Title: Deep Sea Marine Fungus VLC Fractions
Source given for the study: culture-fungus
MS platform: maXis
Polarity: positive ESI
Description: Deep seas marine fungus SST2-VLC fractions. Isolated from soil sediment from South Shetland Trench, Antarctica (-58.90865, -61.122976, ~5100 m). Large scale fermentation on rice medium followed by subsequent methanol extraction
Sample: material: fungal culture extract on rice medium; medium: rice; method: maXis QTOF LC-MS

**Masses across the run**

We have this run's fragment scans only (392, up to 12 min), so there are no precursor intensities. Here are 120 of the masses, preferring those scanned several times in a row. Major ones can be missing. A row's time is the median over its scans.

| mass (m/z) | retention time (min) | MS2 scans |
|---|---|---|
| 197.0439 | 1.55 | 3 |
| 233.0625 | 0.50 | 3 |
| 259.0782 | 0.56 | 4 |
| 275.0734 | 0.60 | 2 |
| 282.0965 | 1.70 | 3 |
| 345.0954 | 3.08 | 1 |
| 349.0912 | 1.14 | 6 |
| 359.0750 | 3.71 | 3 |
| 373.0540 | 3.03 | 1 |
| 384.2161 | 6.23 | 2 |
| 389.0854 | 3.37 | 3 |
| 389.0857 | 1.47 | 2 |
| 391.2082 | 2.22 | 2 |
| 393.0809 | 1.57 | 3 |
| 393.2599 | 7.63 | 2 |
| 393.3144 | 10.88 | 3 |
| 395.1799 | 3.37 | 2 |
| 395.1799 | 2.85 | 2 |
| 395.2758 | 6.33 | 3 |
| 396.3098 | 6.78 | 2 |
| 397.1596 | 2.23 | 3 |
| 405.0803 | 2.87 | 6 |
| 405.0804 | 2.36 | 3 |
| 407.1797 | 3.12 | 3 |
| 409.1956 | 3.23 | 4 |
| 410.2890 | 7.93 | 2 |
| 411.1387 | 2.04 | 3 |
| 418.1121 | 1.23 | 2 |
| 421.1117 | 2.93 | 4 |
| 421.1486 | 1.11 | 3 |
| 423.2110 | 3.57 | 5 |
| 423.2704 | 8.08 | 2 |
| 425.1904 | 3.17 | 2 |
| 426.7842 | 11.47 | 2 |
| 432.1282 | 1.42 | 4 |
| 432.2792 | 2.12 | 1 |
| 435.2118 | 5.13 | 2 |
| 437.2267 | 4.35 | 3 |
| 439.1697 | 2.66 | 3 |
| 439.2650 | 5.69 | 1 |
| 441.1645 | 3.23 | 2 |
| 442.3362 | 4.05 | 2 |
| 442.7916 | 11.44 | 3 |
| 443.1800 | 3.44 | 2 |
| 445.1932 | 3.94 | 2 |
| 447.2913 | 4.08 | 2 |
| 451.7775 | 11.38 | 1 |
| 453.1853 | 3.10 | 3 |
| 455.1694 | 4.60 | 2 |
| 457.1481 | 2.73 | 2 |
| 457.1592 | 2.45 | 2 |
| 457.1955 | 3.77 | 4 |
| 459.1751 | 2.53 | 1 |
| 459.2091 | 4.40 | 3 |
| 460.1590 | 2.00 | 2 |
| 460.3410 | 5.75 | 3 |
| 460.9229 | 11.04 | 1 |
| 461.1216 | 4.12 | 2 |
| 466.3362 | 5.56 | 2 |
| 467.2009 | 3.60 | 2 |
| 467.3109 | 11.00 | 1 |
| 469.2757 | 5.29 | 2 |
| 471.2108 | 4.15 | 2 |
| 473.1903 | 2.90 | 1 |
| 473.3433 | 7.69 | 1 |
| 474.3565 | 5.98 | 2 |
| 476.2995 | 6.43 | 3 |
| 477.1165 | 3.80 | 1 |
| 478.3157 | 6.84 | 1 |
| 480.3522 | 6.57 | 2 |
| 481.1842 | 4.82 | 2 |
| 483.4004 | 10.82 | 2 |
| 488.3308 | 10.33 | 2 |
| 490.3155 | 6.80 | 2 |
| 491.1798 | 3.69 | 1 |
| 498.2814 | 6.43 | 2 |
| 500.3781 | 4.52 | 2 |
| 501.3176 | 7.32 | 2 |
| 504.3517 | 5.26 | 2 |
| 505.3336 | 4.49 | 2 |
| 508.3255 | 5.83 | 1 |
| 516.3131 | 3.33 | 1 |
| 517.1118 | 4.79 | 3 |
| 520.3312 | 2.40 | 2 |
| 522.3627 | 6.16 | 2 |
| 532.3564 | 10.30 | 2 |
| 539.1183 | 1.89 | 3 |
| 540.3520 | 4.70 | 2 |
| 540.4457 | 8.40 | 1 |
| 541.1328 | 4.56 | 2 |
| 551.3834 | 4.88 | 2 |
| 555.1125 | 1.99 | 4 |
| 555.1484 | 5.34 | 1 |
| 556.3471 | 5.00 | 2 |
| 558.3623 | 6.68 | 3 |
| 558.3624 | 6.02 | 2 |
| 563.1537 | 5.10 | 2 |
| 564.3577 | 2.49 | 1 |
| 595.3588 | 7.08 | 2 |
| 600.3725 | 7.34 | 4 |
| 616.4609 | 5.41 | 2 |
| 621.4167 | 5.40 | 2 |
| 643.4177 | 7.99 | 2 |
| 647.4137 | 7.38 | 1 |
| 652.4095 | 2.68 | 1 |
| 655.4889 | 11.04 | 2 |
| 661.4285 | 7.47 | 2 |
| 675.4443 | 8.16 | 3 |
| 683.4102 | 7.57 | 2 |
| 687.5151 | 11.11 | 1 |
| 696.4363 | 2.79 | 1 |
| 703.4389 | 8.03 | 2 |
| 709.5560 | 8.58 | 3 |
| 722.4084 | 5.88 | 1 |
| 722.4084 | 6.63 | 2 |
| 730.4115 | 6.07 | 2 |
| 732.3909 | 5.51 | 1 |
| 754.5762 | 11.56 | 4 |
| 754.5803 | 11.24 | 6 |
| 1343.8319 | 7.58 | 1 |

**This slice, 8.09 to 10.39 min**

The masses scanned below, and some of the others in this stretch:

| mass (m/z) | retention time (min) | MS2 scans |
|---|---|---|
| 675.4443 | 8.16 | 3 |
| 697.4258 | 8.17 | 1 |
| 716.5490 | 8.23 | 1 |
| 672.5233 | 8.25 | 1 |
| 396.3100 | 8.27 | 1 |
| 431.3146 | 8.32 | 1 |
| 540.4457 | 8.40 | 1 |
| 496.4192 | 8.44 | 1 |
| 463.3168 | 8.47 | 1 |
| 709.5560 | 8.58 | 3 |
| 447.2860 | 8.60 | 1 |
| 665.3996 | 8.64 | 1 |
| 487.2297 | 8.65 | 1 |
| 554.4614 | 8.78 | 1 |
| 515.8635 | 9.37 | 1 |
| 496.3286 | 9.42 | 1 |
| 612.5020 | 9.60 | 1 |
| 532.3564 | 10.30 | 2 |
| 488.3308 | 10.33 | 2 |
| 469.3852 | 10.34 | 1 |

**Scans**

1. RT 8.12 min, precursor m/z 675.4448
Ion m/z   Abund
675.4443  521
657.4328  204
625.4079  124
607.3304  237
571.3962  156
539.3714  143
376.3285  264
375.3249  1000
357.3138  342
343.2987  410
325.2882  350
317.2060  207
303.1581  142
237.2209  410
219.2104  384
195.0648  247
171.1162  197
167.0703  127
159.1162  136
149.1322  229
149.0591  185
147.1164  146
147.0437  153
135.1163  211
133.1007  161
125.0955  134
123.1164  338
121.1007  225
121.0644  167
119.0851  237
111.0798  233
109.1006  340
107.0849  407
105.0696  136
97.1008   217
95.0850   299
Ion formula C39H63O9+; adduct and structure open. Estimated probability 0.99.
Peak assignments: m/z 95.0850 C7H11+; m/z 97.1008 C7H13+; m/z 105.0696 C8H9+; m/z 107.0849 C8H11+; m/z 109.1006 C8H13+; m/z 111.0798 C7H11O+; m/z 119.0851 C9H11+; m/z 121.0644 C8H9O+; m/z 121.1007 C9H13+; m/z 123.1164 C9H15+; m/z 125.0955 C8H13O+; m/z 133.1007 C10H13+; m/z 135.1163 C10H15+; m/z 147.0437 C9H7O2+; m/z 147.1164 C11H15+; m/z 149.0591 C9H9O2+; m/z 149.1322 C11H17+; m/z 159.1162 C12H15+; m/z 167.0703 C9H11O3+; m/z 171.1162 C13H15+; m/z 195.0648 C10H11O4+; m/z 219.2104 C16H27+; m/z 237.2209 C16H29O+; m/z 303.1581 C18H23O4+; m/z 325.2882 C24H37+; m/z 343.2987 C24H39O+; m/z 357.3138 C25H41O+; m/z 375.3249 C25H43O2+; m/z 539.3714 C34H51O5+ (loss of C5H12O4); m/z 571.3962 C35H55O6+ (loss of C4H8O3); m/z 625.4079 C38H57O7+; m/z 657.4328 C39H61O8+ (loss of H2O); m/z 675.4443 precursor

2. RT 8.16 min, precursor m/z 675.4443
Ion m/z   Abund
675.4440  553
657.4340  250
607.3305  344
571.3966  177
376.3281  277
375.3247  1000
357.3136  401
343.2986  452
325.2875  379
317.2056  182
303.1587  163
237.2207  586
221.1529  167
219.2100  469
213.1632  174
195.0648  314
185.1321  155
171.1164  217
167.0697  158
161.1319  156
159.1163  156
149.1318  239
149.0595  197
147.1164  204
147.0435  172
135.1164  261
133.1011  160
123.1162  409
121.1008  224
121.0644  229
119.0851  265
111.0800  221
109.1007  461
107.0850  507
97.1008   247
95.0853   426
Ion formula C39H63O9+; adduct and structure open. Estimated probability 0.99.
Peak assignments: m/z 95.0853 C7H11+; m/z 97.1008 C7H13+; m/z 107.0850 C8H11+; m/z 109.1007 C8H13+; m/z 111.0800 C7H11O+; m/z 119.0851 C9H11+; m/z 121.0644 C8H9O+; m/z 121.1008 C9H13+; m/z 123.1162 C9H15+; m/z 133.1011 C10H13+; m/z 135.1164 C10H15+; m/z 147.0435 C9H7O2+; m/z 147.1164 C11H15+; m/z 149.0595 C9H9O2+; m/z 149.1318 C11H17+; m/z 159.1163 C12H15+; m/z 161.1319 C12H17+; m/z 167.0697 C9H11O3+; m/z 171.1164 C13H15+; m/z 185.1321 C14H17+; m/z 195.0648 C10H11O4+; m/z 213.1632 C16H21+; m/z 219.2100 C16H27+; m/z 221.1529 C14H21O2+; m/z 237.2207 C16H29O+; m/z 303.1587 C18H23O4+; m/z 325.2875 C24H37+; m/z 343.2986 C24H39O+; m/z 357.3136 C25H41O+; m/z 375.3247 C25H43O2+; m/z 571.3966 C35H55O6+ (loss of C4H8O3); m/z 657.4340 C39H61O8+ (loss of H2O); m/z 675.4440 precursor

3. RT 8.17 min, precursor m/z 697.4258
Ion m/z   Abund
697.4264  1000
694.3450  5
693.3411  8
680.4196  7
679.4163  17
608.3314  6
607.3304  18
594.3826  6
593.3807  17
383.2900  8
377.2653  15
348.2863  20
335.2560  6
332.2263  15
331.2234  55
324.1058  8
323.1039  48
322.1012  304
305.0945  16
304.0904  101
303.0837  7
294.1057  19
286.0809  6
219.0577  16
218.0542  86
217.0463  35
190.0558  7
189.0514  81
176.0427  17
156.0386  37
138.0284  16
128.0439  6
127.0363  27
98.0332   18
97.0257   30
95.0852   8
Ion formula C39H62NaO9+; adduct and structure open. Another ion of the same compound would help confirm this. Estimated probability 0.97.
Peak assignments: m/z 97.0257 C3H6NaO2+; m/z 127.0363 C4H8NaO3+; m/z 189.0514 C9H10NaO3+; m/z 217.0463 C10H10NaO4+; m/z 218.0542 C10H11NaO4+•; m/z 304.0904 C14H17NaO6+•; m/z 322.1012 C14H19NaO7+•; m/z 331.2234 C19H32NaO3+; m/z 377.2653 C21H38NaO4+; m/z 679.4163 C39H60NaO8+ (loss of H2O); m/z 697.4264 precursor

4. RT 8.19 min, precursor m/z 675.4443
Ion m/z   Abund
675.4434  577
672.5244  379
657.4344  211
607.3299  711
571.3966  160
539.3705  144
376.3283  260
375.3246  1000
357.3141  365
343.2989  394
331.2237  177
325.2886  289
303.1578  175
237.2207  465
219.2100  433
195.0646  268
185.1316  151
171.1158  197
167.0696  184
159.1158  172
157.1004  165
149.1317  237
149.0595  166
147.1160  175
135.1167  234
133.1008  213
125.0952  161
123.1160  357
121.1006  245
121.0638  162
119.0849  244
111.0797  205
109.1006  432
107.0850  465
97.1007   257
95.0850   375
Ion formula C39H63O9+; adduct and structure open. Estimated probability 0.99.
Peak assignments: m/z 95.0850 C7H11+; m/z 97.1007 C7H13+; m/z 107.0850 C8H11+; m/z 109.1006 C8H13+; m/z 111.0797 C7H11O+; m/z 119.0849 C9H11+; m/z 121.0638 C8H9O+; m/z 121.1006 C9H13+; m/z 123.1160 C9H15+; m/z 125.0952 C8H13O+; m/z 133.1008 C10H13+; m/z 135.1167 C10H15+; m/z 147.1160 C11H15+; m/z 149.0595 C9H9O2+; m/z 149.1317 C11H17+; m/z 157.1004 C12H13+; m/z 159.1158 C12H15+; m/z 167.0696 C9H11O3+; m/z 171.1158 C13H15+; m/z 185.1316 C14H17+; m/z 195.0646 C10H11O4+; m/z 219.2100 C16H27+; m/z 237.2207 C16H29O+; m/z 303.1578 C18H23O4+; m/z 325.2886 C24H37+; m/z 343.2989 C24H39O+; m/z 357.3141 C25H41O+; m/z 375.3246 C25H43O2+; m/z 539.3705 C34H51O5+ (loss of C5H12O4); m/z 571.3966 C35H55O6+ (loss of C4H8O3); m/z 657.4344 C39H61O8+ (loss of H2O); m/z 675.4434 precursor

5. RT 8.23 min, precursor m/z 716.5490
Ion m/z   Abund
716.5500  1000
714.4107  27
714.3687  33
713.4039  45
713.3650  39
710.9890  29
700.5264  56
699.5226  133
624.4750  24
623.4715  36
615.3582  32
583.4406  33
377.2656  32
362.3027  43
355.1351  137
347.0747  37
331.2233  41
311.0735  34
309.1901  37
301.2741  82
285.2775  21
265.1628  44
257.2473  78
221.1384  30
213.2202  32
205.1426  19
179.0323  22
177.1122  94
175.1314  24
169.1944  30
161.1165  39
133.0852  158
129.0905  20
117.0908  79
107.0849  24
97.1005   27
C36H78NO12+; most likely C36H74O12 as [M+NH4]+. No structure assigned. Estimated probability 0.74.
Candidates for C36H74O12 [M+NH4]+, with the chance of each: CCCCCCCCCCCCCCOCCOCCOCCOCCOCCOCCOCCOCCOCCOCCOCCO, p=12%; CCCCCCCCCCCCOCC(CC)OCCOCCOCCOCCOCCOCCOCCOCCOCCOCCO, p=3%; something else, p=85%
Peak assignments: m/z 97.1005 C7H13+; m/z 107.0849 C8H11+; m/z 117.0908 C6H13O2+; m/z 129.0905 C7H13O2+; m/z 133.0852 C6H13O3+; m/z 161.1165 C8H17O3+; m/z 169.1944 C12H25+; m/z 175.1314 C9H19O3+; m/z 177.1122 C8H17O4+; m/z 205.1426 C10H21O4+; m/z 213.2202 C14H29O+; m/z 221.1384 C10H21O5+; m/z 257.2473 C16H33O2+; m/z 265.1628 C12H25O6+; m/z 285.2775 C18H37O2+; m/z 309.1901 C14H29O7+; m/z 583.4406 C30H63O10+ (loss of C6H15NO2); m/z 623.4715 C33H67O10+; m/z 699.5226 C36H75O12+ (loss of NH3); m/z 716.5500 precursor

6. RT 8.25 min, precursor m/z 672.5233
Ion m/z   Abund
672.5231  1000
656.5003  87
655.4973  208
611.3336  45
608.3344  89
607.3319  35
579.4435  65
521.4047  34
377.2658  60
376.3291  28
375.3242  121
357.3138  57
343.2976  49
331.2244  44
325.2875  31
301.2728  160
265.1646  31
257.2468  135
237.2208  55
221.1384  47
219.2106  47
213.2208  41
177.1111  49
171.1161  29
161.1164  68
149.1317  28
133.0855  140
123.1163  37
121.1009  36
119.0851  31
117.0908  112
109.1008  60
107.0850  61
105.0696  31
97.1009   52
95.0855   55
Best ion formula, uncertain: C34H74NO11+. Estimated probability 0.57.
Candidates for C34H70O11 [M+NH4]+, with the chance of each: CCCCCCCCCCCCCCOCCOCCOCCOCCOCCOCCOCCOCCOCCOCCO, p=13%; something else, p=87%
Peak assignments: m/z 95.0855 C7H11+; m/z 97.1009 C7H13+; m/z 105.0696 C8H9+; m/z 107.0850 C8H11+; m/z 109.1008 C8H13+; m/z 117.0908 C6H13O2+; m/z 119.0851 C9H11+; m/z 121.1009 C9H13+; m/z 123.1163 C9H15+; m/z 133.0855 C6H13O3+; m/z 149.1317 C11H17+; m/z 161.1164 C8H17O3+; m/z 171.1161 C13H15+; m/z 177.1111 C8H17O4+; m/z 213.2208 C14H29O+; m/z 219.2106 C16H27+; m/z 221.1384 C10H21O5+; m/z 237.2208 C16H29O+; m/z 257.2468 C16H33O2+; m/z 265.1646 C12H25O6+; m/z 301.2728 C18H37O3+; m/z 325.2875 C24H37+; m/z 343.2976 C24H39O+; m/z 357.3138 C25H41O+; m/z 579.4435 C31H63O9+; m/z 655.4973 C34H71O11+ (loss of NH3); m/z 672.5231 precursor

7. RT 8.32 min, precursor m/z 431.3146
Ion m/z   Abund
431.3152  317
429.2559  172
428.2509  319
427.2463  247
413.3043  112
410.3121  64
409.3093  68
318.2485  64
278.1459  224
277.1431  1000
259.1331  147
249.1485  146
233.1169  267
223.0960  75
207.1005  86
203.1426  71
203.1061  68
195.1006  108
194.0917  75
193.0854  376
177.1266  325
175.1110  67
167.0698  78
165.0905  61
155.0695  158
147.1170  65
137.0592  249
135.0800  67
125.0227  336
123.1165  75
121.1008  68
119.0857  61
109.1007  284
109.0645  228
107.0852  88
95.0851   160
Level 4: C27H43O4+.
Peak assignments: m/z 95.0851 C7H11+; m/z 107.0852 C8H11+; m/z 109.0645 C7H9O+; m/z 109.1007 C8H13+; m/z 119.0857 C9H11+; m/z 121.1008 C9H13+; m/z 123.1165 C9H15+; m/z 125.0227 C6H5O3+; m/z 135.0800 C9H11O+; m/z 137.0592 C8H9O2+; m/z 147.1170 C11H15+; m/z 155.0695 C8H11O3+; m/z 165.0905 C10H13O2+; m/z 167.0698 C9H11O3+; m/z 175.1110 C12H15O+; m/z 177.1266 C12H17O+; m/z 193.0854 C11H13O3+; m/z 195.1006 C11H15O3+; m/z 203.1061 C13H15O2+; m/z 203.1426 C14H19O+; m/z 207.1005 C12H15O3+; m/z 223.0960 C12H15O4+; m/z 233.1169 C14H17O3+ (loss of C13H26O); m/z 249.1485 C15H21O3+ (loss of C12H22O); m/z 277.1431 C16H21O4+ (loss of C11H22); m/z 413.3043 C27H41O3+ (loss of H2O); m/z 431.3152 precursor

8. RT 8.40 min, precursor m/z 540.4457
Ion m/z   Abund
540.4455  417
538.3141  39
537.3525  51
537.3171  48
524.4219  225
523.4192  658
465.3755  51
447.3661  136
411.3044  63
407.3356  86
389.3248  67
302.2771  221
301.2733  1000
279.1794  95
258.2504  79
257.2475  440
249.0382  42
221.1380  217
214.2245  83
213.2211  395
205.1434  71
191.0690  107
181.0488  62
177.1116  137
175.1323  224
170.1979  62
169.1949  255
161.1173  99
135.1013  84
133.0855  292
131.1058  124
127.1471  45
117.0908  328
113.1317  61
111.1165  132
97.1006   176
Neutral losses: NH3 to 523.4192. Fragments with one fitting formula: 169.1949 C12H25+, 135.1013 C6H15O3+, 133.0855 C6H13O3+, 131.1058 C7H15O2+, 117.0908 C6H13O2+, 113.1317 C8H17+, 111.1165 C8H15+, 97.1006 C7H13+. Formula: undetermined. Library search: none.

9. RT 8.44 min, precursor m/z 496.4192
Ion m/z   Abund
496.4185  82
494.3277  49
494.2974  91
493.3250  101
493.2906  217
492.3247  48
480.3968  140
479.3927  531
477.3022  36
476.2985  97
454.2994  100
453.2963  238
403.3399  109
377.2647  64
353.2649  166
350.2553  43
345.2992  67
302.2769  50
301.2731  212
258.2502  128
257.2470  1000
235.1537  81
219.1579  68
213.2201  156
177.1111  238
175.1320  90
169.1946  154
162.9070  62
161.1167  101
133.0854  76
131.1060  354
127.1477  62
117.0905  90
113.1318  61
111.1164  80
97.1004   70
Best ion formula, uncertain: C26H58NO7+. Estimated probability 0.57.
Candidates for C26H54O7 [M+NH4]+, with the chance of each: 3,6,9,12,15,18-Hexaoxadotriacontan-1-ol, CCCCCCCCCCCCCCOCCOCCOCCOCCOCCOCCO, p=20%; CCCCCCCCCCCCOCCOCCOCCOCCOCCOCCOCC, p=13%; something else, p=67%
Peak assignments: m/z 97.1004 C7H13+; m/z 111.1164 C8H15+; m/z 113.1318 C8H17+; m/z 117.0905 C6H13O2+; m/z 127.1477 C9H19+; m/z 131.1060 C7H15O2+; m/z 161.1167 C8H17O3+; m/z 169.1946 C12H25+; m/z 175.1320 C9H19O3+; m/z 213.2201 C14H29O+; m/z 219.1579 C11H23O4+; m/z 235.1537 C11H23O5+; m/z 257.2470 C16H33O2+; m/z 403.3399 C23H47O5+; m/z 479.3927 C26H55O7+ (loss of NH3); m/z 496.4185 precursor

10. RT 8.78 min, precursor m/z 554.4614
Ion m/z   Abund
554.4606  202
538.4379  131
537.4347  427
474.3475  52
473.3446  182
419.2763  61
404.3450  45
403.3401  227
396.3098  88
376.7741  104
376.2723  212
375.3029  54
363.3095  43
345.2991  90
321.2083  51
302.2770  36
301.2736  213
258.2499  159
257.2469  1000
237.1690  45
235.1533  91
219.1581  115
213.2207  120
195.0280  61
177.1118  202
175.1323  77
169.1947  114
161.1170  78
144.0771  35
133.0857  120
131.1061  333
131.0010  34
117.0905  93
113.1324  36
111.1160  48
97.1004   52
Neutral losses: NH3 to 537.4347. Fragments with one fitting formula: 169.1947 C12H25+, 161.1170 C8H17O3+, 133.0857 C6H13O3+, 131.1061 C7H15O2+, 117.0905 C6H13O2+, 97.1004 C7H13+. Formula: undetermined. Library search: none.

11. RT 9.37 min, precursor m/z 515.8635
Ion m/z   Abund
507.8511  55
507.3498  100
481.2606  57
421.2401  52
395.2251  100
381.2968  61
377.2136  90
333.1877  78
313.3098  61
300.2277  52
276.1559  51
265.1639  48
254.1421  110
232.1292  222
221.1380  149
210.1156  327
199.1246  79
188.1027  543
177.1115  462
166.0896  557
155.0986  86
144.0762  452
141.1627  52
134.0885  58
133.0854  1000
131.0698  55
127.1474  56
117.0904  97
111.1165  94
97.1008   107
Fragments with one fitting formula: 144.0762 C5H10N3O2+, 133.0854 C6H13O3+, 131.0698 C6H11O3+, 127.1474 C9H19+, 117.0904 C6H13O2+, 111.1165 C8H15+, 97.1008 C7H13+. Formula: undetermined. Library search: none.

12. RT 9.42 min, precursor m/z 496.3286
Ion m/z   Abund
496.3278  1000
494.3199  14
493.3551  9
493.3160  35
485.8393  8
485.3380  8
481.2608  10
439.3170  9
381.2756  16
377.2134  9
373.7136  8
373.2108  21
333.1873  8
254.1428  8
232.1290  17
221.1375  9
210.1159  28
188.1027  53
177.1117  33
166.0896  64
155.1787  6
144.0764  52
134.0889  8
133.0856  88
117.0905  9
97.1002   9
Fragments with one fitting formula: 155.1787 C11H23+, 144.0764 C5H10N3O2+, 133.0856 C6H13O3+, 117.0905 C6H13O2+. Formula: undetermined. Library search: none.

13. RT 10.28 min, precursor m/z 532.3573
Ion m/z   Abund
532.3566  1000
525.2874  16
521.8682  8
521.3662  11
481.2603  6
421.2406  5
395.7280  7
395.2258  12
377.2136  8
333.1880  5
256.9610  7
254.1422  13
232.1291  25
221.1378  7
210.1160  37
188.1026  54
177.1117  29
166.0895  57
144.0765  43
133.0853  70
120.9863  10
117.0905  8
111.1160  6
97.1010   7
Fragments with one fitting formula: 144.0765 C5H10N3O2+, 133.0853 C6H13O3+, 117.0905 C6H13O2+, 111.1160 C8H15+, 97.1010 C7H13+. Formula: undetermined. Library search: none.

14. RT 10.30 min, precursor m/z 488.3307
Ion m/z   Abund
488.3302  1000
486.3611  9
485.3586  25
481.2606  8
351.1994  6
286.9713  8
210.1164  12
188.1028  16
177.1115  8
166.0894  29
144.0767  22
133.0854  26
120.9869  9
Fragments with one fitting formula: 144.0767 C5H10N3O2+, 133.0854 C6H13O3+. Formula: undetermined. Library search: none.

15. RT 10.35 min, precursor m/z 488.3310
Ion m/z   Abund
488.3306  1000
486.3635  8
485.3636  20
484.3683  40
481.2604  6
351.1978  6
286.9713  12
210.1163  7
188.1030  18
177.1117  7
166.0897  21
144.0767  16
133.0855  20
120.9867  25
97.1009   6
Fragments with one fitting formula: 144.0767 C5H10N3O2+, 133.0855 C6H13O3+, 97.1009 C7H13+. Formula: undetermined. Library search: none.

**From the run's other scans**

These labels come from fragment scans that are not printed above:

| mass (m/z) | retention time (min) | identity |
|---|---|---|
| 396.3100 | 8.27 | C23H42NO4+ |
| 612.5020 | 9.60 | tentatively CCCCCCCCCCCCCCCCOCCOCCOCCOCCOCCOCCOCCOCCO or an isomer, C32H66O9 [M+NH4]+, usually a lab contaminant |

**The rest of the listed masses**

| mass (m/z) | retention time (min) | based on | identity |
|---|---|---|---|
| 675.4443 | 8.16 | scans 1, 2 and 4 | C39H63O9+ |
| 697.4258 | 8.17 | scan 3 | probably C39H62NaO9+ |
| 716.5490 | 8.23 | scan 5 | probably C36H74O12 [M+NH4]+ |
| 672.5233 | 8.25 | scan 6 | tentatively C34H74NO11+ |
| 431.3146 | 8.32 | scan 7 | C27H43O4+ |
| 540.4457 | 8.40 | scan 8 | not assigned |
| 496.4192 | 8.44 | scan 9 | tentatively C26H58NO7+ |
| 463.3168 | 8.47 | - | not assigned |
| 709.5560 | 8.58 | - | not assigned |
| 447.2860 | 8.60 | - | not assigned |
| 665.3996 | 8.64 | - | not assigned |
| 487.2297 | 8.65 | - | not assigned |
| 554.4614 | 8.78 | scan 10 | not assigned |
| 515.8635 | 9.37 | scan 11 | not assigned |
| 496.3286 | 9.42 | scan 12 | not assigned |
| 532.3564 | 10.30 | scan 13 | not assigned |
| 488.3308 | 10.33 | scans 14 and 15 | not assigned |
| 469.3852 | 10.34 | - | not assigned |